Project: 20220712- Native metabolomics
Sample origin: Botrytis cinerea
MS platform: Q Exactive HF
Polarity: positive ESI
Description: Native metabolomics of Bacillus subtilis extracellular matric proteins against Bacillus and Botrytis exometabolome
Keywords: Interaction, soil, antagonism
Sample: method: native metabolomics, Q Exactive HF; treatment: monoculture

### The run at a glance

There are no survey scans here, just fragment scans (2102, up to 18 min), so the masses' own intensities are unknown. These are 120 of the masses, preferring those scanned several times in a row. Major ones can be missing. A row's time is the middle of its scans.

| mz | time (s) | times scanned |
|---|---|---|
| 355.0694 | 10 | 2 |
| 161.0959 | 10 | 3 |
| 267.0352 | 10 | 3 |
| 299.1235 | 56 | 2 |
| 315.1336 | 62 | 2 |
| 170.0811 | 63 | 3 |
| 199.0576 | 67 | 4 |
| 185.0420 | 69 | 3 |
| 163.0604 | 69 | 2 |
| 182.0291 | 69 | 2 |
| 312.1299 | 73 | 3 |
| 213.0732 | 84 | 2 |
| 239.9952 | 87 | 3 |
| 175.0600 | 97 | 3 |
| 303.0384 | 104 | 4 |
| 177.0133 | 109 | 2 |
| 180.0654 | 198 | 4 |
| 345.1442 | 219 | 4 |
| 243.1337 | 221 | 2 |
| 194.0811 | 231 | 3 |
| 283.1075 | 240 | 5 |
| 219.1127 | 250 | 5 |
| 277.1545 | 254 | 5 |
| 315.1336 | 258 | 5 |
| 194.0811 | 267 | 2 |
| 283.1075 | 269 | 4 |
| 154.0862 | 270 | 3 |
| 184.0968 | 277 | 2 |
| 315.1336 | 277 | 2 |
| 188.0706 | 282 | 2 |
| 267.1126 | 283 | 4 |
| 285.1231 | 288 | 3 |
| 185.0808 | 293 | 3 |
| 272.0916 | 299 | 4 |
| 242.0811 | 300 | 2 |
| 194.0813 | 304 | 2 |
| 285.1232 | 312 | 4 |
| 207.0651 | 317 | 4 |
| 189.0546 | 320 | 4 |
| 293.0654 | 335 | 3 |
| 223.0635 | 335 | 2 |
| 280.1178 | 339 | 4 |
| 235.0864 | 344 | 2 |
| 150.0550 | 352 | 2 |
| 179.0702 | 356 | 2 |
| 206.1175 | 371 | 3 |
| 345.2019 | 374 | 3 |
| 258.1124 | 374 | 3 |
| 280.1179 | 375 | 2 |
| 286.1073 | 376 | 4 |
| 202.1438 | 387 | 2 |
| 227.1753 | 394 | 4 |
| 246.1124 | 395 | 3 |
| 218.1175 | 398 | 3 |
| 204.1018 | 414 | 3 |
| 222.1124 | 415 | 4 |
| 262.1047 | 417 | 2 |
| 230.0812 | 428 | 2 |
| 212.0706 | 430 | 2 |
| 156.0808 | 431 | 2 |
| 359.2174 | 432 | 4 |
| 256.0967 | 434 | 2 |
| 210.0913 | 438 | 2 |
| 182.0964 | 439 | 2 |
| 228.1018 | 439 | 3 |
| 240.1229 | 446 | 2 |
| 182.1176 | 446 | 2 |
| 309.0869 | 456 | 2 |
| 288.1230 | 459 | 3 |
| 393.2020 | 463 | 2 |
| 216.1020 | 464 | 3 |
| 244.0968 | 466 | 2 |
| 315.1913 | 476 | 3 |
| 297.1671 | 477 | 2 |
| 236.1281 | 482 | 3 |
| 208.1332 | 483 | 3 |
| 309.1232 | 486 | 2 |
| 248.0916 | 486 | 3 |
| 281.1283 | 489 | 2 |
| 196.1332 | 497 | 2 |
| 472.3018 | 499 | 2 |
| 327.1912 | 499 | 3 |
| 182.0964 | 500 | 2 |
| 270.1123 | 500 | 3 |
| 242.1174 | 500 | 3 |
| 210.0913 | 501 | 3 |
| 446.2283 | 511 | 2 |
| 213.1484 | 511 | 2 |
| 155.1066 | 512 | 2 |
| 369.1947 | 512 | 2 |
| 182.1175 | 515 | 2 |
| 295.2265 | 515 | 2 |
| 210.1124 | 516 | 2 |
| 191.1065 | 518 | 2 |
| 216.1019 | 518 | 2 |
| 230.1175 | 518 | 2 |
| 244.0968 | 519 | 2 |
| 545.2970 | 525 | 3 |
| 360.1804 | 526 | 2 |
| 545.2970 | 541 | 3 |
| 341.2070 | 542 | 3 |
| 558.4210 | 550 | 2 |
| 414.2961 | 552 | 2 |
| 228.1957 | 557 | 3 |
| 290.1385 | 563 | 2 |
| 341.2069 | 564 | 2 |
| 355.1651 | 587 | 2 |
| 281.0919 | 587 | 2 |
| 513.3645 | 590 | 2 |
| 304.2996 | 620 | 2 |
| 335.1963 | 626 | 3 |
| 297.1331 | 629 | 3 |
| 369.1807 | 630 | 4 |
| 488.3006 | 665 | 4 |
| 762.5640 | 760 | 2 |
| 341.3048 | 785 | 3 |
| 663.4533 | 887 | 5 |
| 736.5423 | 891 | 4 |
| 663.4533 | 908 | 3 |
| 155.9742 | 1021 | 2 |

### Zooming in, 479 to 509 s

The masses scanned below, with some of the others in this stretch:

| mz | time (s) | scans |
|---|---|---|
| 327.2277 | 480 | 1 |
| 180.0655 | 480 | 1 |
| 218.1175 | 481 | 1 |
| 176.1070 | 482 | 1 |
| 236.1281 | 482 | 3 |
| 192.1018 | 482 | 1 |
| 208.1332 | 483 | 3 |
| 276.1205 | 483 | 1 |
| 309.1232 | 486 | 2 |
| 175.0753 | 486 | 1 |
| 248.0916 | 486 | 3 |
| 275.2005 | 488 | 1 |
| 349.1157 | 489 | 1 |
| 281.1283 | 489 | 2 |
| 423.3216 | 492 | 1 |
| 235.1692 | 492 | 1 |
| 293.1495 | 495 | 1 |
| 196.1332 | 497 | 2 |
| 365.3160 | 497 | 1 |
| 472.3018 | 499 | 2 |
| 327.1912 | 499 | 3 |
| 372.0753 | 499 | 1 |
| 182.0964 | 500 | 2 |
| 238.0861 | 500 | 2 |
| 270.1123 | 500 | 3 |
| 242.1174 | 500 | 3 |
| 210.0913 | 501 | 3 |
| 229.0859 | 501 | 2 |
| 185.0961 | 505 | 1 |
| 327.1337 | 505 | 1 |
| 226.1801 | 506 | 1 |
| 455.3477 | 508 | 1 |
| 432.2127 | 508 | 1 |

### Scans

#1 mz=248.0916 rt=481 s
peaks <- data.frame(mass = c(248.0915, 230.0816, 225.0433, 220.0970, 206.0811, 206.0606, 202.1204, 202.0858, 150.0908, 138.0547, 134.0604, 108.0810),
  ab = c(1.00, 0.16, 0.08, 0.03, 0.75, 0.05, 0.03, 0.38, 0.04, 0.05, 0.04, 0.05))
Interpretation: Tentative composition C13H14NO4+. Estimated probability 0.51.
Peak formulas, by exact mass:
- m/z 108.0810 C7H10N+
- m/z 134.0604 C8H8NO+
- m/z 138.0547 C7H8NO2+
- m/z 150.0908 C9H12NO+ (loss of C4H2O3)
- m/z 202.0858 C12H12NO2+ (loss of CH2O2)
- m/z 206.0811 C11H12NO3+ (loss of C2H2O)
- m/z 220.0970 C12H14NO3+ (loss of CO)
- m/z 230.0816 C13H12NO3+ (loss of H2O)
- m/z 248.0915 C13H14NO4+ (precursor)

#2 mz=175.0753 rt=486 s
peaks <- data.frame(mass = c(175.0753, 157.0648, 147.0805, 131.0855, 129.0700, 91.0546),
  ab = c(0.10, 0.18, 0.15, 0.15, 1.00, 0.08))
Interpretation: Ion formula C11H11O2+; adduct and structure open. Estimated probability 1.00.
Peak formulas, by exact mass:
- m/z 91.0546 C7H7+ (loss of C4H4O2)
- m/z 129.0700 C10H9+ (loss of CH2O2)
- m/z 131.0855 C10H11+ (loss of CO2)
- m/z 147.0805 C10H11O+ (loss of CO)
- m/z 157.0648 C11H9O+ (loss of H2O)
- m/z 175.0753 C11H11O2+ (precursor)

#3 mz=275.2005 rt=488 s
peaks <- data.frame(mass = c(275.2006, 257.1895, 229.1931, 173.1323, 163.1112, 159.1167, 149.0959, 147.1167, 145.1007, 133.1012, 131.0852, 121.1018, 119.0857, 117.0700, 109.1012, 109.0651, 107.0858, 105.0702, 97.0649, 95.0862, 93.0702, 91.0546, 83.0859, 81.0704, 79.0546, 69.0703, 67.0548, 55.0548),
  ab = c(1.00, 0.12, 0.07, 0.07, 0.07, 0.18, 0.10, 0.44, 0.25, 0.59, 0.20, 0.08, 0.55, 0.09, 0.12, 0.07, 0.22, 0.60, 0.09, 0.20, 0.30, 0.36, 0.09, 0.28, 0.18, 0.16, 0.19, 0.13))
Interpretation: Ion formula C18H27O2+; adduct and structure open. Estimated probability 1.00. Class: Fatty Acyls.
Peak formulas, by exact mass:
- m/z 55.0548 C4H7+
- m/z 67.0548 C5H7+
- m/z 69.0703 C5H9+
- m/z 79.0546 C6H7+
- m/z 81.0704 C6H9+
- m/z 83.0859 C6H11+
- m/z 91.0546 C7H7+
- m/z 93.0702 C7H9+
- m/z 95.0862 C7H11+
- m/z 97.0649 C6H9O+
- m/z 105.0702 C8H9+
- m/z 107.0858 C8H11+
- m/z 109.0651 C7H9O+
- m/z 109.1012 C8H13+
- m/z 117.0700 C9H9+
- m/z 119.0857 C9H11+
- m/z 121.1018 C9H13+
- m/z 131.0852 C10H11+
- m/z 133.1012 C10H13+
- m/z 145.1007 C11H13+
- m/z 147.1167 C11H15+
- m/z 149.0959 C10H13O+
- m/z 159.1167 C12H15+
- m/z 163.1112 C11H15O+
- m/z 173.1323 C13H17+
- m/z 257.1895 C18H25O+ (loss of H2O)
- m/z 275.2006 C18H27O2+ (precursor)

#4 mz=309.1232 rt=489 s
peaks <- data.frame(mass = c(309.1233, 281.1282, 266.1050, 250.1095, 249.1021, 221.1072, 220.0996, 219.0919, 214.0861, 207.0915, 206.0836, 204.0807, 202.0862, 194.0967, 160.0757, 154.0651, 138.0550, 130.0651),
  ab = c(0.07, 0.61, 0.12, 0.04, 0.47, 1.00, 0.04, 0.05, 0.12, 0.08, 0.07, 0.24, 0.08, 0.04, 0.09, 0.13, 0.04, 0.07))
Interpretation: Likely formula C18H16N2O3 ([M+H]+, ion C18H17N2O3+). Estimated probability 0.75.
Peak formulas, by exact mass:
- m/z 130.0651 C9H8N+
- m/z 138.0550 C7H8NO2+
- m/z 154.0651 C11H8N+
- m/z 160.0757 C10H10NO+
- m/z 194.0967 C14H12N+
- m/z 202.0862 C12H12NO2+
- m/z 204.0807 C15H10N+
- m/z 207.0915 C14H11N2+
- m/z 214.0861 C13H12NO2+ (loss of C5H5NO)
- m/z 219.0919 C15H11N2+ (loss of C3H6O3)
- m/z 221.1072 C15H13N2+ (loss of C3H4O3)
- m/z 249.1021 C16H13N2O+ (loss of C2H4O2)
- m/z 266.1050 C16H14N2O2+•
- m/z 281.1282 C17H17N2O2+ (loss of CO)
- m/z 309.1233 C18H17N2O3+ (precursor)

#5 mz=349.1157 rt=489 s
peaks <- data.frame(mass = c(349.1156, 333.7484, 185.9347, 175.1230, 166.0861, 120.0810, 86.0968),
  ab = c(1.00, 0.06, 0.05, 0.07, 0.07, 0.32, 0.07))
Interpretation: Tentative composition C18H18N2NaO4+. This ion alone may not settle the call. Estimated probability 0.90.
Peak formulas, by exact mass:
- m/z 86.0968 C5H12N+
- m/z 120.0810 C8H10N+
- m/z 166.0861 C9H12NO2+
- m/z 175.1230 C11H15N2+
- m/z 349.1156 C18H18N2NaO4+ (precursor)

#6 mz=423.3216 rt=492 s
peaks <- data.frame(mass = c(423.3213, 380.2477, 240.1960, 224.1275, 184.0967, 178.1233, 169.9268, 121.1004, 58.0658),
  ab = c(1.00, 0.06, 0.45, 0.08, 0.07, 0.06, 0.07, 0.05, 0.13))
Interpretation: Likely formula C24H42N2O4 ([M+H]+, ion C24H43N2O4+). Estimated probability 0.87. Class: Carboxylic acids and derivatives.
Candidates for C24H42N2O4 [M+H]+, with the chance of each:
- CC1(C)CC2(CC(C)(C)N1)OC1(CCCCCCCCCCC1)N(CC(=O)O)C2=O (in silico), p=0.15
- not listed, p=0.85
Peak formulas, by exact mass:
- m/z 58.0658 C3H8N+
- m/z 121.1004 C9H13+
- m/z 178.1233 C11H16NO+
- m/z 184.0967 C9H14NO3+
- m/z 224.1275 C12H18NO3+
- m/z 240.1960 C14H26NO2+
- m/z 423.3213 C24H43N2O4+ (precursor)

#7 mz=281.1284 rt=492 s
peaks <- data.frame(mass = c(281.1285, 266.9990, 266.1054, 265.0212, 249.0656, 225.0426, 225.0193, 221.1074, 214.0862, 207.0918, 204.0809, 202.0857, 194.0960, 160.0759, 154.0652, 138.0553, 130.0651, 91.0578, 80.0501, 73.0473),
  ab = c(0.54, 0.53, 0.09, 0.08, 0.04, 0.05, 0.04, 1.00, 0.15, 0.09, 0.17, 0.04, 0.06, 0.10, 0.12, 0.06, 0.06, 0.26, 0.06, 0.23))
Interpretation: Likely formula C17H16N2O2 ([M+H]+, ion C17H17N2O2+). Estimated probability 0.87.
Peak formulas, by exact mass:
- m/z 80.0501 C5H6N+
- m/z 130.0651 C9H8N+
- m/z 138.0553 C7H8NO2+
- m/z 154.0652 C11H8N+
- m/z 160.0759 C10H10NO+
- m/z 194.0960 C14H12N+ (loss of C3H5NO2)
- m/z 202.0857 C12H12NO2+ (loss of C5H5N)
- m/z 204.0809 C15H10N+ (loss of C2H7NO2)
- m/z 207.0918 C14H11N2+ (loss of C3H6O2)
- m/z 214.0862 C13H12NO2+ (loss of C4H5N)
- m/z 221.1074 C15H13N2+ (loss of C2H4O2)
- m/z 281.1285 C17H17N2O2+ (precursor)

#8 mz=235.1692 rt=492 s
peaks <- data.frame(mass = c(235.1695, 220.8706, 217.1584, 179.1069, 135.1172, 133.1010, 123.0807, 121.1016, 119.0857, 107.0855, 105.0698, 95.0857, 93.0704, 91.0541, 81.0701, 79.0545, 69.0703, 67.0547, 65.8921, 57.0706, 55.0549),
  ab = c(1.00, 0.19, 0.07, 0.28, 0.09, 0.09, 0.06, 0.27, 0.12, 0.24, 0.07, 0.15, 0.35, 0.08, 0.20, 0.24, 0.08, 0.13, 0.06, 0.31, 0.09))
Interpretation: Likely formula C15H22O2 ([M+H]+, ion C15H23O2+). Estimated probability 0.71.
Candidates for C15H22O2 [M+H]+, with the chance of each:
- 3,5-Ditert-butyl-4-hydroxybenzaldehyde, CC(C)(C)c1cc(C=O)cc(C(C)(C)C)c1O, p=0.12
- 3,5-Di-tert-butylsalicylaldehyde, CC(C)(C)c1cc(C=O)c(O)c(C(C)(C)C)c1, p=0.04
- not listed, p=0.84
Peak formulas, by exact mass:
- m/z 55.0549 C4H7+
- m/z 57.0706 C4H9+
- m/z 67.0547 C5H7+
- m/z 69.0703 C5H9+
- m/z 79.0545 C6H7+
- m/z 81.0701 C6H9+
- m/z 91.0541 C7H7+
- m/z 93.0704 C7H9+
- m/z 95.0857 C7H11+
- m/z 105.0698 C8H9+
- m/z 107.0855 C8H11+
- m/z 119.0857 C9H11+
- m/z 121.1016 C9H13+
- m/z 123.0807 C8H11O+
- m/z 133.1010 C10H13+
- m/z 135.1172 C10H15+
- m/z 179.1069 C11H15O2+ (loss of C4H8)
- m/z 217.1584 C15H21O+ (loss of H2O)
- m/z 235.1695 C15H23O2+ (precursor)

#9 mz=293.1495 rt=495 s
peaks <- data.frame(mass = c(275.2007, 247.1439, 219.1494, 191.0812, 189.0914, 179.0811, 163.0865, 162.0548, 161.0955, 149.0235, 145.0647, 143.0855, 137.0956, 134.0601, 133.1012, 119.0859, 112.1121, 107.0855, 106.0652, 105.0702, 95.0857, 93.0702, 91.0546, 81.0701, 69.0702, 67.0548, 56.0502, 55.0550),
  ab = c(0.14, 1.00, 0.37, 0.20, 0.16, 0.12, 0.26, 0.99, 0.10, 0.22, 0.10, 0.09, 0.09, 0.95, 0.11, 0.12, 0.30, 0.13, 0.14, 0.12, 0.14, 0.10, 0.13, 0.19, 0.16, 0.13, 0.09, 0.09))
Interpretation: Likely formula C15H20N2O4 ([M+H]+, ion C15H21N2O4+). Estimated probability 0.88.
Peak formulas, by exact mass:
- m/z 55.0550 C4H7+
- m/z 56.0502 C3H6N+
- m/z 67.0548 C5H7+
- m/z 69.0702 C5H9+
- m/z 81.0701 C6H9+
- m/z 91.0546 C7H7+
- m/z 93.0702 C7H9+
- m/z 95.0857 C7H11+
- m/z 105.0702 C8H9+
- m/z 106.0652 C7H8N+
- m/z 107.0855 C8H11+
- m/z 112.1121 C7H14N+
- m/z 119.0859 C9H11+
- m/z 133.1012 C10H13+
- m/z 134.0601 C8H8NO+
- m/z 137.0956 C9H13O+
- m/z 143.0855 C11H11+
- m/z 145.0647 C10H9O+
- m/z 149.0235 C8H5O3+
- m/z 161.0955 C11H13O+
- m/z 162.0548 C9H8NO2+
- m/z 163.0865 C9H11N2O+
- m/z 179.0811 C9H11N2O2+
- m/z 189.0914 C12H13O2+
- m/z 191.0812 C10H11N2O2+
- m/z 219.1494 C13H19N2O+ (loss of C2H2O3)
- m/z 247.1439 C14H19N2O2+ (loss of CH2O2)

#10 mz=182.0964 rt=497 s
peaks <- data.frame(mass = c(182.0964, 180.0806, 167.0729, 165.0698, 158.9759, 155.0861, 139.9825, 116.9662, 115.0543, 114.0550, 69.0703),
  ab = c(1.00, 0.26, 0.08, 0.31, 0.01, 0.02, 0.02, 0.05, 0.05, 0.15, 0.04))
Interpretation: Ion formula C13H12N+; adduct and structure open.

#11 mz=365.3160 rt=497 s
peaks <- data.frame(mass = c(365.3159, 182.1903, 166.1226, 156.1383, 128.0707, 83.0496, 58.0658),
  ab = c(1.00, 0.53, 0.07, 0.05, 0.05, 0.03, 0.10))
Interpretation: Likely formula C22H40N2O2 ([M+H]+, ion C22H41N2O2+). Estimated probability 0.88.
Candidates for C22H40N2O2 [M+H]+, with the chance of each:
- CCCCCCN1C(=O)C2(CC(C)(C)NC(C)(C)C2)OC12CCCCC2, p=0.25
- CC1(C)CC2(CC(C)(C)N1)OC1(CCCCCCCCCCC1)NC2=O, p=0.23
- CCCCCCCCC1CC2(C1)NC(=O)C1(CC(C)(C)NC(C)(C)C1)O2, p=0.06
- CC1(C)NCCC2(OC3(CCCCCCCCCCC3)NC2=O)C1(C)C, p=0.05
- not listed, p=0.41
Peak formulas, by exact mass:
- m/z 58.0658 C3H8N+
- m/z 83.0496 C5H7O+
- m/z 128.0707 C6H10NO2+
- m/z 156.1383 C9H18NO+
- m/z 166.1226 C10H16NO+
- m/z 182.1903 C12H24N+
- m/z 365.3159 C22H41N2O2+ (precursor)

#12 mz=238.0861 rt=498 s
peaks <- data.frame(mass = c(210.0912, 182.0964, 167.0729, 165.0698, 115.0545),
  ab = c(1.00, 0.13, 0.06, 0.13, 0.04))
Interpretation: Ion formula C15H12NO2+; adduct and structure open. Estimated probability 1.00.
Peak formulas, by exact mass:
- m/z 115.0545 C9H7+
- m/z 165.0698 C13H9+ (loss of C2H3NO2)
- m/z 182.0964 C13H12N+ (loss of C2O2)
- m/z 210.0912 C14H12NO+ (loss of CO)

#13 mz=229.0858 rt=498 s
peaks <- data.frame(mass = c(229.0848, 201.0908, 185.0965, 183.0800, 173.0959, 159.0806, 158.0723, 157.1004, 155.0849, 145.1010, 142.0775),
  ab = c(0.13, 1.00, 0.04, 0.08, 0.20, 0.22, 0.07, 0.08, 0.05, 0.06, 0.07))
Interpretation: Ion formula C14H13O3+; adduct and structure open. Estimated probability 1.00.
Peak formulas, by exact mass:
- m/z 145.1010 C11H13+ (loss of C3O3)
- m/z 155.0849 C12H11+ (loss of C2H2O3)
- m/z 157.1004 C12H13+ (loss of C2O3)
- m/z 159.0806 C11H11O+ (loss of C3H2O2)
- m/z 173.0959 C12H13O+ (loss of C2O2)
- m/z 183.0800 C13H11O+ (loss of CH2O2)
- m/z 185.0965 C13H13O+ (loss of CO2)
- m/z 201.0908 C13H13O2+ (loss of CO)
- m/z 229.0848 C14H13O3+ (precursor)

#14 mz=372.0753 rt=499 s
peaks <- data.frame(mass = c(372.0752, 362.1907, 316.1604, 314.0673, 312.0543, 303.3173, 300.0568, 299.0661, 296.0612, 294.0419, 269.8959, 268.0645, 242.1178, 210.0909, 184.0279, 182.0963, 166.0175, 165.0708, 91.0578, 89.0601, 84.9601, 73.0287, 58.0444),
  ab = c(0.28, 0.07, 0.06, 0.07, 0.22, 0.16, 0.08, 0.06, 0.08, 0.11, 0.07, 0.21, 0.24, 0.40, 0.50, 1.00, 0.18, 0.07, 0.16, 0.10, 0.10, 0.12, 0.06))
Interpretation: Neutral losses: C2H4O2 to 312.0543. Fragments with one fitting formula: 89.0601 C4H9O2+, 73.0287 C3H5O2+.

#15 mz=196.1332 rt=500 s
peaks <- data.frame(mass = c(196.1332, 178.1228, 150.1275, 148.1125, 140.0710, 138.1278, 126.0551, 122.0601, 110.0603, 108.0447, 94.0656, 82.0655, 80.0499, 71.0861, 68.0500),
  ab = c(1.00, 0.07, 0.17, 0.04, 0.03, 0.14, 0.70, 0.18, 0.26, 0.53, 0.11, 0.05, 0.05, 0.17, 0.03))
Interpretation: Ion formula C11H18NO2+; adduct and structure open. Estimated probability 1.00.
Peak formulas, by exact mass:
- m/z 68.0500 C4H6N+
- m/z 71.0861 C5H11+
- m/z 80.0499 C5H6N+
- m/z 82.0655 C5H8N+
- m/z 94.0656 C6H8N+
- m/z 108.0447 C6H6NO+ (loss of C5H12O)
- m/z 110.0603 C6H8NO+ (loss of C5H10O)
- m/z 122.0601 C7H8NO+ (loss of C4H10O)
- m/z 126.0551 C6H8NO2+ (loss of C5H10)
- m/z 138.1278 C9H16N+ (loss of C2H2O2)
- m/z 140.0710 C7H10NO2+ (loss of C4H8)
- m/z 148.1125 C10H14N+ (loss of CH4O2)
- m/z 150.1275 C10H16N+ (loss of CH2O2)
- m/z 178.1228 C11H16NO+ (loss of H2O)
- m/z 196.1332 C11H18NO2+ (precursor)

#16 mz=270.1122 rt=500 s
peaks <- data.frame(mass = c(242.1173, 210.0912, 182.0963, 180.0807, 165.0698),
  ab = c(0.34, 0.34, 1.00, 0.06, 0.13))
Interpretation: Likely formula C16H15NO3 ([M+H]+, ion C16H16NO3+). Estimated probability 0.98.
Peak formulas, by exact mass:
- m/z 165.0698 C13H9+
- m/z 180.0807 C13H10N+ (loss of C3H6O3)
- m/z 182.0963 C13H12N+ (loss of C3H4O3)
- m/z 210.0912 C14H12NO+ (loss of C2H4O2)
- m/z 242.1173 C15H16NO2+ (loss of CO)

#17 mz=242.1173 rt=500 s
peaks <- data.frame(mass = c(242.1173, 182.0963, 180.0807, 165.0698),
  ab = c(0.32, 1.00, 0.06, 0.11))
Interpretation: Ion formula C15H16NO2+; adduct and structure open. Estimated probability 1.00.
Peak formulas, by exact mass:
- m/z 165.0698 C13H9+ (loss of C2H7NO2)
- m/z 180.0807 C13H10N+ (loss of C2H6O2)
- m/z 182.0963 C13H12N+ (loss of C2H4O2)
- m/z 242.1173 C15H16NO2+ (precursor)

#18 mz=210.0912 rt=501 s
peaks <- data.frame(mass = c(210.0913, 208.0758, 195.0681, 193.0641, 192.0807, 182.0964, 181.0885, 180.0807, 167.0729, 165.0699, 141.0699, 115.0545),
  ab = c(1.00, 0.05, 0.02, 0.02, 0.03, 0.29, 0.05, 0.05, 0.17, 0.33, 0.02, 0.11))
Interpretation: Ion formula C14H12NO+; adduct and structure open. Estimated probability 1.00.
Peak formulas, by exact mass:
- m/z 115.0545 C9H7+ (loss of C5H5NO)
- m/z 141.0699 C11H9+ (loss of C3H3NO)
- m/z 165.0699 C13H9+ (loss of CH3NO)
- m/z 167.0729 C12H9N+•
- m/z 180.0807 C13H10N+ (loss of CH2O)
- m/z 181.0885 C13H11N+•
- m/z 182.0964 C13H12N+ (loss of CO)
- m/z 192.0807 C14H10N+ (loss of H2O)
- m/z 193.0641 C14H9O+ (loss of NH3)
- m/z 210.0913 C14H12NO+ (precursor)

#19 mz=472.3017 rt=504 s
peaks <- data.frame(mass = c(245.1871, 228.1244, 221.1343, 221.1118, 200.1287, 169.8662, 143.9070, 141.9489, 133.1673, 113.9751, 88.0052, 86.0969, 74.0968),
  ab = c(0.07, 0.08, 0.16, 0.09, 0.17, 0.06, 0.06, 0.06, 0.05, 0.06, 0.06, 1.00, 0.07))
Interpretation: Ion formula C23H42N3O7+; adduct and structure open. Estimated probability 0.98.
Peak formulas, by exact mass:
- m/z 74.0968 C4H12N+
- m/z 86.0969 C5H12N+
- m/z 200.1287 C10H18NO3+
- m/z 245.1871 C12H25N2O3+

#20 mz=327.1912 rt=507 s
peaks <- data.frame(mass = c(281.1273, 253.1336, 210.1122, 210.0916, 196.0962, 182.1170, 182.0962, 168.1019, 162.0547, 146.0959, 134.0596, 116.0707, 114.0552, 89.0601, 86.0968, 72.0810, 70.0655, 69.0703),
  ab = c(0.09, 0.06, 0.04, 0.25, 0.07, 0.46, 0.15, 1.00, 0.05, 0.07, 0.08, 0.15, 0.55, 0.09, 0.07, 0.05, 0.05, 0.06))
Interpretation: Tentative composition C16H27N2O5+. Estimated probability 0.61.
Peak formulas, by exact mass:
- m/z 69.0703 C5H9+
- m/z 70.0655 C4H8N+
- m/z 72.0810 C4H10N+
- m/z 86.0968 C5H12N+
- m/z 89.0601 C4H9O2+
- m/z 114.0552 C5H8NO2+
- m/z 116.0707 C5H10NO2+
- m/z 134.0596 C8H8NO+
- m/z 146.0959 C10H12N+
- m/z 162.0547 C9H8NO2+
- m/z 168.1019 C9H14NO2+
- m/z 182.0962 C13H12N+
- m/z 182.1170 C10H16NO2+
- m/z 196.0962 C10H14NO3+
- m/z 210.0916 C14H12NO+
- m/z 210.1122 C11H16NO3+

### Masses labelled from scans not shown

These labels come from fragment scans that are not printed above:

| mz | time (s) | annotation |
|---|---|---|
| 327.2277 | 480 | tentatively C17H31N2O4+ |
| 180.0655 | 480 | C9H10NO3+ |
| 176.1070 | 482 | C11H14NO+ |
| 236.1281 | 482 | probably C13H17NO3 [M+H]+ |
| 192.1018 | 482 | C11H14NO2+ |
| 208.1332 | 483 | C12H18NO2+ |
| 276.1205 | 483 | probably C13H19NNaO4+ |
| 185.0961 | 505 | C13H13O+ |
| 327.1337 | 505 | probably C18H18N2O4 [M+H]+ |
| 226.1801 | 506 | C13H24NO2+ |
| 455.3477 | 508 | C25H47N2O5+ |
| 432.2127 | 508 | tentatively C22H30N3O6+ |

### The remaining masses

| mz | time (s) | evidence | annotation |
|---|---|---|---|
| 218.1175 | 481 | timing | probably [M+H-H2O]+ of the molecule that gives 236.1281 (C13H17NO3) |
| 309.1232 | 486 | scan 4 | probably C18H16N2O3 [M+H]+ |
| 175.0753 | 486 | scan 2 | C11H11O2+ |
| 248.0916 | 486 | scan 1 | tentatively C13H14NO4+ |
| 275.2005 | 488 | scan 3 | C18H27O2+ |
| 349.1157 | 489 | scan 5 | tentatively C18H18N2NaO4+ |
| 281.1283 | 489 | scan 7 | probably C17H16N2O2 [M+H]+ |
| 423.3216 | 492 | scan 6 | probably C24H42N2O4 [M+H]+ |
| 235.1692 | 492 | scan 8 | probably C15H22O2 [M+H]+ |
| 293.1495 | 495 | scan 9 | probably C15H20N2O4 [M+H]+ |
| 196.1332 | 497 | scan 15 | C11H18NO2+ |
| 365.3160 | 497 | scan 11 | probably C22H40N2O2 [M+H]+ |
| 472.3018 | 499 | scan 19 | C23H42N3O7+ |
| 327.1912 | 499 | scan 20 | tentatively C16H27N2O5+ |
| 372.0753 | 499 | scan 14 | not assigned |
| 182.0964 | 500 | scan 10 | probably C13H12N+ |
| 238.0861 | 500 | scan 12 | C15H12NO2+ |
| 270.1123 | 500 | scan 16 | probably C16H15NO3 [M+H]+ |
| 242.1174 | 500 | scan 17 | C15H16NO2+ |
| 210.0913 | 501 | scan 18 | C14H12NO+ |
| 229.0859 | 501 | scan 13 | C14H13O3+ |

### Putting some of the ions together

- At 482 s, 2 masses probably come from one molecule, C13H17NO3: 236.1281 [M+H]+ and 218.1175 [M+H-H2O]+.